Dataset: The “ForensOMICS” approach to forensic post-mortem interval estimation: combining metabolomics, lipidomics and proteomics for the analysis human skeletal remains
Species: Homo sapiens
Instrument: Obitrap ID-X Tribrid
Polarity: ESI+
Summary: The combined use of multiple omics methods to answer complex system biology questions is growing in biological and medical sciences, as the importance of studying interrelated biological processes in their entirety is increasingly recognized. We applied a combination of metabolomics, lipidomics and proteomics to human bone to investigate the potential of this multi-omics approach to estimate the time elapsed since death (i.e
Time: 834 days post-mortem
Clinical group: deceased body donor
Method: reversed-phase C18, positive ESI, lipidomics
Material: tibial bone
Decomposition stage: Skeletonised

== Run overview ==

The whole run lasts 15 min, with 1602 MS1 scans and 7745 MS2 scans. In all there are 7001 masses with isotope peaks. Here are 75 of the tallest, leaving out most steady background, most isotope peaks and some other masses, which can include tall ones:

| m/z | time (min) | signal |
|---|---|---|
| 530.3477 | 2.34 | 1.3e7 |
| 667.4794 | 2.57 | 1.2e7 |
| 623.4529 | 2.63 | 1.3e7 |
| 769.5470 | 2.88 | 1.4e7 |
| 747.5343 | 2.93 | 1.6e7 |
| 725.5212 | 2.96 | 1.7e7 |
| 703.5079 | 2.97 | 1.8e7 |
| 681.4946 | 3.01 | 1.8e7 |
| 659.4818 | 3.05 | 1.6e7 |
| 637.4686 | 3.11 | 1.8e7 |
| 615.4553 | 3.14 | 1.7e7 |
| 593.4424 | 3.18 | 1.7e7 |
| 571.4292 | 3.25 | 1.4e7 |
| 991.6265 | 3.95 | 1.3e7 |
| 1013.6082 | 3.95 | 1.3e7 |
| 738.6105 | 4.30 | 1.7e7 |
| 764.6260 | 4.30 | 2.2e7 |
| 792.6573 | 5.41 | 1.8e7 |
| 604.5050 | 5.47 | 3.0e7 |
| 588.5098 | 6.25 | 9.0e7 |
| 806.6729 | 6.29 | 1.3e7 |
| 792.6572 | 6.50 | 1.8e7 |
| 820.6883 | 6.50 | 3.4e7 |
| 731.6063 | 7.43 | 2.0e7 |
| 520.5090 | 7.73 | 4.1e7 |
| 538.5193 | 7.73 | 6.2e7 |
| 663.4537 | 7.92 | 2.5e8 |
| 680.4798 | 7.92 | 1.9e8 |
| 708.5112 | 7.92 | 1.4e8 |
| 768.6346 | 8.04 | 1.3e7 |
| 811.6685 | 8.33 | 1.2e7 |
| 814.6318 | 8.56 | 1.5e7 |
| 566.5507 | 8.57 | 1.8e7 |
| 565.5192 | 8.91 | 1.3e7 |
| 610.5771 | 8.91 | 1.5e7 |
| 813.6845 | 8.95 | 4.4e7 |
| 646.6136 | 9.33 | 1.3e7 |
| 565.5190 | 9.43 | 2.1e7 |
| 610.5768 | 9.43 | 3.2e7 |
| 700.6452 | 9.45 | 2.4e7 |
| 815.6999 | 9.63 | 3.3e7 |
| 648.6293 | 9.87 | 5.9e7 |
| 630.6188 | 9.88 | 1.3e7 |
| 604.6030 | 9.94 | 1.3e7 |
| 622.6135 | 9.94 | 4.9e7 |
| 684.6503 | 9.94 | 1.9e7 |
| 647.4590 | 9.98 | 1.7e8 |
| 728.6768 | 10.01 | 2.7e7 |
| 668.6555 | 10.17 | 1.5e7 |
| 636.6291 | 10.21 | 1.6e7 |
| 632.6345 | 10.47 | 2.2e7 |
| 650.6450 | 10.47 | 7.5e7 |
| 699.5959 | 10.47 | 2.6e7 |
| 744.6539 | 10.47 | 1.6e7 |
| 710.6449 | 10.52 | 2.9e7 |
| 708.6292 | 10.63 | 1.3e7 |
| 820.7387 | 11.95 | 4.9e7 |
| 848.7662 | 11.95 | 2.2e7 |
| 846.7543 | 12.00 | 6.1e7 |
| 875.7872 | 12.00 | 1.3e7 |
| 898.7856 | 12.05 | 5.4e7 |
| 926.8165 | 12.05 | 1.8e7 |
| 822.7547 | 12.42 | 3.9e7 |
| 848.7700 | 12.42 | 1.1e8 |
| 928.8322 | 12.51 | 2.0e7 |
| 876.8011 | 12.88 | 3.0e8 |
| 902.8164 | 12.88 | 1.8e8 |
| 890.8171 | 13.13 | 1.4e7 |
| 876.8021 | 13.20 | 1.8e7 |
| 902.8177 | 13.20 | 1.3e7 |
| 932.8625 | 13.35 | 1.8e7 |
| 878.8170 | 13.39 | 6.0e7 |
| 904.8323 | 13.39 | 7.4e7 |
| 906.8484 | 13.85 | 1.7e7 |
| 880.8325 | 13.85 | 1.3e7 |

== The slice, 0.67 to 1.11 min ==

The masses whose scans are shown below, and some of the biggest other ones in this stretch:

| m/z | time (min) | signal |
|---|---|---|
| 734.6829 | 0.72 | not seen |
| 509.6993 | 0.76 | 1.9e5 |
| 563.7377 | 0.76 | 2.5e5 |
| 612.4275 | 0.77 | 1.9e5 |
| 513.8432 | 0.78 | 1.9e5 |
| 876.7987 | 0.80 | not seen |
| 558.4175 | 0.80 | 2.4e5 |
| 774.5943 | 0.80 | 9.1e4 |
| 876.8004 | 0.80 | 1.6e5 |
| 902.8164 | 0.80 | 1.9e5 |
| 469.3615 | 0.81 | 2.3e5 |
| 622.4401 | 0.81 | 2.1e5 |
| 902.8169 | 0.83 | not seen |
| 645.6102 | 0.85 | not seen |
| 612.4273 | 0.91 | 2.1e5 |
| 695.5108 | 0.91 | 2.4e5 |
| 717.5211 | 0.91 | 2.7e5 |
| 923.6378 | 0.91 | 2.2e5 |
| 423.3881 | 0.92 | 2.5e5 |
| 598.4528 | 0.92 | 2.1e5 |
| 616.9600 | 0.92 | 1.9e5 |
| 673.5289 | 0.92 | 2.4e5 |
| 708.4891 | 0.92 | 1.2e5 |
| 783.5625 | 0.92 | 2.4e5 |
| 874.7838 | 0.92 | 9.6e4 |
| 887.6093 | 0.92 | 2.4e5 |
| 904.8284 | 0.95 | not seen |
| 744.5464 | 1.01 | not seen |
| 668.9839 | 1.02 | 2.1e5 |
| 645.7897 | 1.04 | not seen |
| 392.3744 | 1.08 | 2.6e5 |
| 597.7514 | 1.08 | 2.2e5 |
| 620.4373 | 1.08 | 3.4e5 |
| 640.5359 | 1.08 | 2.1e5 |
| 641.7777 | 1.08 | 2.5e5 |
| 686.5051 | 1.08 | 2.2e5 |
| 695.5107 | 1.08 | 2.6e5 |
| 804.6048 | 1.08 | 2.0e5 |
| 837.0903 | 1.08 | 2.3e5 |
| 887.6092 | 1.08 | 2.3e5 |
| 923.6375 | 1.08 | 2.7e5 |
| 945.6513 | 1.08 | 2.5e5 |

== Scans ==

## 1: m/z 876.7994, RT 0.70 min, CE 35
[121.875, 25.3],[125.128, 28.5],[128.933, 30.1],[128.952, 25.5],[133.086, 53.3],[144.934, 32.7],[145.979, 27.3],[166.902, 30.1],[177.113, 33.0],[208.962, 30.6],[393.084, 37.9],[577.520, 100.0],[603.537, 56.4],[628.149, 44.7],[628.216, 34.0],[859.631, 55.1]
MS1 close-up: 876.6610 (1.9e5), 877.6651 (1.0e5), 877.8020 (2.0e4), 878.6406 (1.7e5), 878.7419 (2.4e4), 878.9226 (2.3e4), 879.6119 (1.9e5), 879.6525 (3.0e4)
Lipid: TG 52:2 (C55H102O6, [M+NH4]+).
Fragment ions: 577.520 C37H69O4+

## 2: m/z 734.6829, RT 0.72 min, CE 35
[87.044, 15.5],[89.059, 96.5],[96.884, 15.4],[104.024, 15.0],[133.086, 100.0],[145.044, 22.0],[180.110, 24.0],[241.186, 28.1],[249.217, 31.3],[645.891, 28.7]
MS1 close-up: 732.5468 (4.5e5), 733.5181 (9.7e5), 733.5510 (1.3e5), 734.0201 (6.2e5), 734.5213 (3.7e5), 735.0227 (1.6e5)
Fragments with one fitting formula: 89.059 C4H9O2+, 87.044 C4H7O2+. Often a marker: 89.059 (polyethylene glycol unit); isomers are possible.

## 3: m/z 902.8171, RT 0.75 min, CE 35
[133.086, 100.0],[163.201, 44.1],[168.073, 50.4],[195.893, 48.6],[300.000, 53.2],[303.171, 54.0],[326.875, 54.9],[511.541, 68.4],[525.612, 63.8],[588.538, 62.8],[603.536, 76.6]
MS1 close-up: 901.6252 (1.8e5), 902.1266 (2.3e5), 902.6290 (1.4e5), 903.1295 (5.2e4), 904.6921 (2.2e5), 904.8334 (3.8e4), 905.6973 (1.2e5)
triacylglycerol; TG 54:3; C57H104O6; [M+NH4]+.
Fragment ions: 603.536 C39H71O4+

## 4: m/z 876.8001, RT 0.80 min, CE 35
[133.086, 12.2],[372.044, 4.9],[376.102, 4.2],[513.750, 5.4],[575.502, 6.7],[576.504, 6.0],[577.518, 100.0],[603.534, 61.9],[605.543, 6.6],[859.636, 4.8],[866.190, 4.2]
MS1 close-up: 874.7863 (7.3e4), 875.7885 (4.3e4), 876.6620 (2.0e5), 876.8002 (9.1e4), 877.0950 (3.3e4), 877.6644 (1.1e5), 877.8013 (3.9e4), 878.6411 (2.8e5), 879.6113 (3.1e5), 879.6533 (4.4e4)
Likely formula C55H102O6 ([M+NH4]+, ion C55H106NO6+).
Fragment ions: 603.534 C39H71O4+; 577.518 C37H69O4+; 575.502 C37H67O4+

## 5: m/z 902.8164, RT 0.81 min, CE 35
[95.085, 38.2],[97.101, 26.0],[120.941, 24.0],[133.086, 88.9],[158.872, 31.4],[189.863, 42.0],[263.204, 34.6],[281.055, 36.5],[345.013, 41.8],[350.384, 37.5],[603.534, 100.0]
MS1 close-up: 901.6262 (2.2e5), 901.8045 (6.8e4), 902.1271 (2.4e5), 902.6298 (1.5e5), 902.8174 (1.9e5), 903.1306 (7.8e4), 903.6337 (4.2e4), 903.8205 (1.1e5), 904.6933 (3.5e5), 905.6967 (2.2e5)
Best ion formula, uncertain: C57H108NO6+.
Fragment ions: 603.534 C39H71O4+; 97.101 C7H13+; 95.085 C7H11+

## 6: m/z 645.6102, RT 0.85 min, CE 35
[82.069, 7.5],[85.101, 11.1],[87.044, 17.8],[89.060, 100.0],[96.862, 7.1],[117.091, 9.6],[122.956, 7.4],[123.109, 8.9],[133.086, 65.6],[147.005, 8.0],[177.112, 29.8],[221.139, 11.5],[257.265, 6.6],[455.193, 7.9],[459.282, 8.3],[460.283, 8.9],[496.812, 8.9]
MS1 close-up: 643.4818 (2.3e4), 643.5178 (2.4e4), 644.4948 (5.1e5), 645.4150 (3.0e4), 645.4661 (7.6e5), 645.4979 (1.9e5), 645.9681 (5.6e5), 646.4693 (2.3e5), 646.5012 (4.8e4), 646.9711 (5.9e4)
Fragments with one fitting formula: 117.091 C6H13O2+, 89.060 C4H9O2+, 87.044 C4H7O2+, 85.101 C6H13+. Often a marker: 89.060 (polyethylene glycol unit); isomers are possible.

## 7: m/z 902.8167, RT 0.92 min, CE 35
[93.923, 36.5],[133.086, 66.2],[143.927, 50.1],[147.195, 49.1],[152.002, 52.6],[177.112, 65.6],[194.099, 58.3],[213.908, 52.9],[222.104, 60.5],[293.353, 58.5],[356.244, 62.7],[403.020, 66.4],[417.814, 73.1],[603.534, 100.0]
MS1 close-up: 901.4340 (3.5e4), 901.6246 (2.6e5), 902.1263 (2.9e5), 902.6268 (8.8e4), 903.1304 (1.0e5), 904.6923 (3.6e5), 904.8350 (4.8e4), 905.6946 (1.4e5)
Composition C57H108NO6+; not identified further. Some main peaks are unassigned, so the spectrum may be mixed.

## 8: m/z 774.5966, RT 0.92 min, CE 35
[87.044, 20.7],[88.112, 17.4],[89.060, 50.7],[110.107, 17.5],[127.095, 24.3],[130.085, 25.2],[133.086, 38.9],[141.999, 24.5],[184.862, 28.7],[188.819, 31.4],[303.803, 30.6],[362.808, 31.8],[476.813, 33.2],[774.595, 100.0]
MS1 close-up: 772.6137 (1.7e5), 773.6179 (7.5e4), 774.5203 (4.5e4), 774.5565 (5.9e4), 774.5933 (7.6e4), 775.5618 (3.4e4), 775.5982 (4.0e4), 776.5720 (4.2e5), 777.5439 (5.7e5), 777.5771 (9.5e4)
Best ion formula, uncertain: C39H84NO13+. A better scan would help confirm this. The spectrum may be mixed.

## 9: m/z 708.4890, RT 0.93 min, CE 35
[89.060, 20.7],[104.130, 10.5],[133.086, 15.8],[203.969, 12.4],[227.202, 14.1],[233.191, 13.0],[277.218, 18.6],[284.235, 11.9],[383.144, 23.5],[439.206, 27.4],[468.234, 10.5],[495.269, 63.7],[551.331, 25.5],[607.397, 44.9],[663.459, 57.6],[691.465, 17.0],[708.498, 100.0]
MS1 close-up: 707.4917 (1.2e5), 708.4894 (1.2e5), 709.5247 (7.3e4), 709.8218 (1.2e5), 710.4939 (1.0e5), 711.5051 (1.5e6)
Fragments with one fitting formula: 89.060 C4H9O2+. Often a marker: 89.060 (polyethylene glycol unit); isomers are possible.

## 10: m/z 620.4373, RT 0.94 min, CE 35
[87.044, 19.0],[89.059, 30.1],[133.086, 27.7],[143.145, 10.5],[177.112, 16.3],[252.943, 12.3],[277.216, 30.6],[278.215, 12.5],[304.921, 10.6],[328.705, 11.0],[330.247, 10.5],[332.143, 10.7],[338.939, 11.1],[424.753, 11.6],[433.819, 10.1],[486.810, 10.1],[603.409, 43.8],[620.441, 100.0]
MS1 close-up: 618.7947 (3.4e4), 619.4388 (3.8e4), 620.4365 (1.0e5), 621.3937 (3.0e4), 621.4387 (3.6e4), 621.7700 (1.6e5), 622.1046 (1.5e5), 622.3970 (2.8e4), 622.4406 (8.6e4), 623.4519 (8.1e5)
Precursor loses NH3 to 603.409. Fragments with one fitting formula: 89.059 C4H9O2+, 87.044 C4H7O2+. Often a marker: 89.059 (polyethylene glycol unit); isomers are possible.

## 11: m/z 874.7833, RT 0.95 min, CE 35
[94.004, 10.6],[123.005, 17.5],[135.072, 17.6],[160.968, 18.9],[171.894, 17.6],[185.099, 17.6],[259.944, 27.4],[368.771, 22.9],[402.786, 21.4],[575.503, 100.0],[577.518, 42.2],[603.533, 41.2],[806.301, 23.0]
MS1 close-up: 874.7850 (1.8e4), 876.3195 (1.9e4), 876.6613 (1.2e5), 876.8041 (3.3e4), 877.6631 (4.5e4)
Level 3: TG 52:3 | C55H100O6 | [M+NH4]+.
Fragment ions: 603.533 C39H71O4+; 577.518 C37H69O4+; 575.503 C37H67O4+

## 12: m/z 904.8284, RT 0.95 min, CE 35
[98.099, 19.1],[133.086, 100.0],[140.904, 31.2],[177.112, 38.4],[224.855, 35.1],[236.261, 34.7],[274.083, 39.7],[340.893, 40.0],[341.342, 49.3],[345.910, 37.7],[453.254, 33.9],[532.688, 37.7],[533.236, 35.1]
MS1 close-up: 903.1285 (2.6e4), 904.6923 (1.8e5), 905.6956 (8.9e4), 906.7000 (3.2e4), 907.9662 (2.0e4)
Best ion formula, uncertain: C57H110NO6+. A better scan would help confirm this.

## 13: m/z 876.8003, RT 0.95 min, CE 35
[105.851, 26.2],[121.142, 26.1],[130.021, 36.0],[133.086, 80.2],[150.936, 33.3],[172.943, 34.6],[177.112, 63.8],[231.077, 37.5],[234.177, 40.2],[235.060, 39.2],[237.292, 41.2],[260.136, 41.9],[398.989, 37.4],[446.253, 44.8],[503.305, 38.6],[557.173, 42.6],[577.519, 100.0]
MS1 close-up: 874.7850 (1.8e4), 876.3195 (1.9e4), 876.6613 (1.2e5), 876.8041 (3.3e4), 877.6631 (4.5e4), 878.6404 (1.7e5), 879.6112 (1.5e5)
Best ion formula, uncertain: C55H106NO6+. The spectrum may be mixed.

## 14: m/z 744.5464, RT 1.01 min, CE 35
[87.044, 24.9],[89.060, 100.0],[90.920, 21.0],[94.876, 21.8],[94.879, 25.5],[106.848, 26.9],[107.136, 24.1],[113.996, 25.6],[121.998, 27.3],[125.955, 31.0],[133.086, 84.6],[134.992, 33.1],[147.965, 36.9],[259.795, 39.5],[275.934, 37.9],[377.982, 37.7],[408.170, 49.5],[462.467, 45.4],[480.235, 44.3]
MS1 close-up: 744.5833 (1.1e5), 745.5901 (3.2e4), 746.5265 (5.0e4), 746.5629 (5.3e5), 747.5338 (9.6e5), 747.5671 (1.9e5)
Fragments with one fitting formula: 89.060 C4H9O2+, 87.044 C4H7O2+. Often a marker: 89.060 (polyethylene glycol unit); isomers are possible.

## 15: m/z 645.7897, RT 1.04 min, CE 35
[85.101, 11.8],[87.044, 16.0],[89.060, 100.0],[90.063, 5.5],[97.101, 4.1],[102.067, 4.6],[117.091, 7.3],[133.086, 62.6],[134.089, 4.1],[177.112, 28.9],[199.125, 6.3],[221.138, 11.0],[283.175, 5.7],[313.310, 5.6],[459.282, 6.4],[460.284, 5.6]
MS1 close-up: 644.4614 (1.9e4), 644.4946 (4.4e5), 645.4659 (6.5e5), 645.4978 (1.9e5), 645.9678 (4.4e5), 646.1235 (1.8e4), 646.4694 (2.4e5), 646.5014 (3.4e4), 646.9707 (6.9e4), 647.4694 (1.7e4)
Fragments with one fitting formula: 117.091 C6H13O2+, 89.060 C4H9O2+, 87.044 C4H7O2+, 85.101 C6H13+. Often a marker: 89.060 (polyethylene glycol unit); isomers are possible.

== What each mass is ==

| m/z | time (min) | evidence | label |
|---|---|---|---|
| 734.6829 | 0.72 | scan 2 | no label |
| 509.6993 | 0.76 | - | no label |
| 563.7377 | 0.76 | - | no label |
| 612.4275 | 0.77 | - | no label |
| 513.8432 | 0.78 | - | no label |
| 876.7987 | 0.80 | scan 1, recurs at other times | TG 52:2, C55H102O6 [M+NH4]+ (not in the survey scan, so doubtful) (perhaps background, or a peak's tail) |
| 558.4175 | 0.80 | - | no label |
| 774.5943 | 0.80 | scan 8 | tentatively C39H84NO13+ (the spectrum may be mixed) |
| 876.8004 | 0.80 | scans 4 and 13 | probably C55H102O6 [M+NH4]+ |
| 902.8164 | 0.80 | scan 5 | tentatively C57H108NO6+ |
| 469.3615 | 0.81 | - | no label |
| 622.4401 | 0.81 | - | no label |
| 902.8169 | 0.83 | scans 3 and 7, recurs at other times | TG 54:3, C57H104O6 [M+NH4]+ (not in the survey scan, so doubtful) (perhaps background, or a peak's tail) |
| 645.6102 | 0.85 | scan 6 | no label |
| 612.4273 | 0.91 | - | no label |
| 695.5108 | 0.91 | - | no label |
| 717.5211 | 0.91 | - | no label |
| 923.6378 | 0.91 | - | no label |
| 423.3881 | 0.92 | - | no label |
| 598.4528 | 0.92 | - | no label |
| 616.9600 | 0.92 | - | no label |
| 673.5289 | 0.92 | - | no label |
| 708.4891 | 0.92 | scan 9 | no label |
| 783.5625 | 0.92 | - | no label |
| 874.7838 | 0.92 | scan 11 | TG 52:3, C55H100O6 [M+NH4]+ |
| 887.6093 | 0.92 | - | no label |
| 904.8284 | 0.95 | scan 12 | tentatively C57H110NO6+ (not in the survey scan, so doubtful) |
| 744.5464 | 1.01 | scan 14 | no label |
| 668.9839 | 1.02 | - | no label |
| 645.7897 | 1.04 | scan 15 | no label |
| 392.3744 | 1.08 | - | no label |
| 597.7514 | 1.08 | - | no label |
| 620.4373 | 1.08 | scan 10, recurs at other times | no label (perhaps background, or a peak's tail) |
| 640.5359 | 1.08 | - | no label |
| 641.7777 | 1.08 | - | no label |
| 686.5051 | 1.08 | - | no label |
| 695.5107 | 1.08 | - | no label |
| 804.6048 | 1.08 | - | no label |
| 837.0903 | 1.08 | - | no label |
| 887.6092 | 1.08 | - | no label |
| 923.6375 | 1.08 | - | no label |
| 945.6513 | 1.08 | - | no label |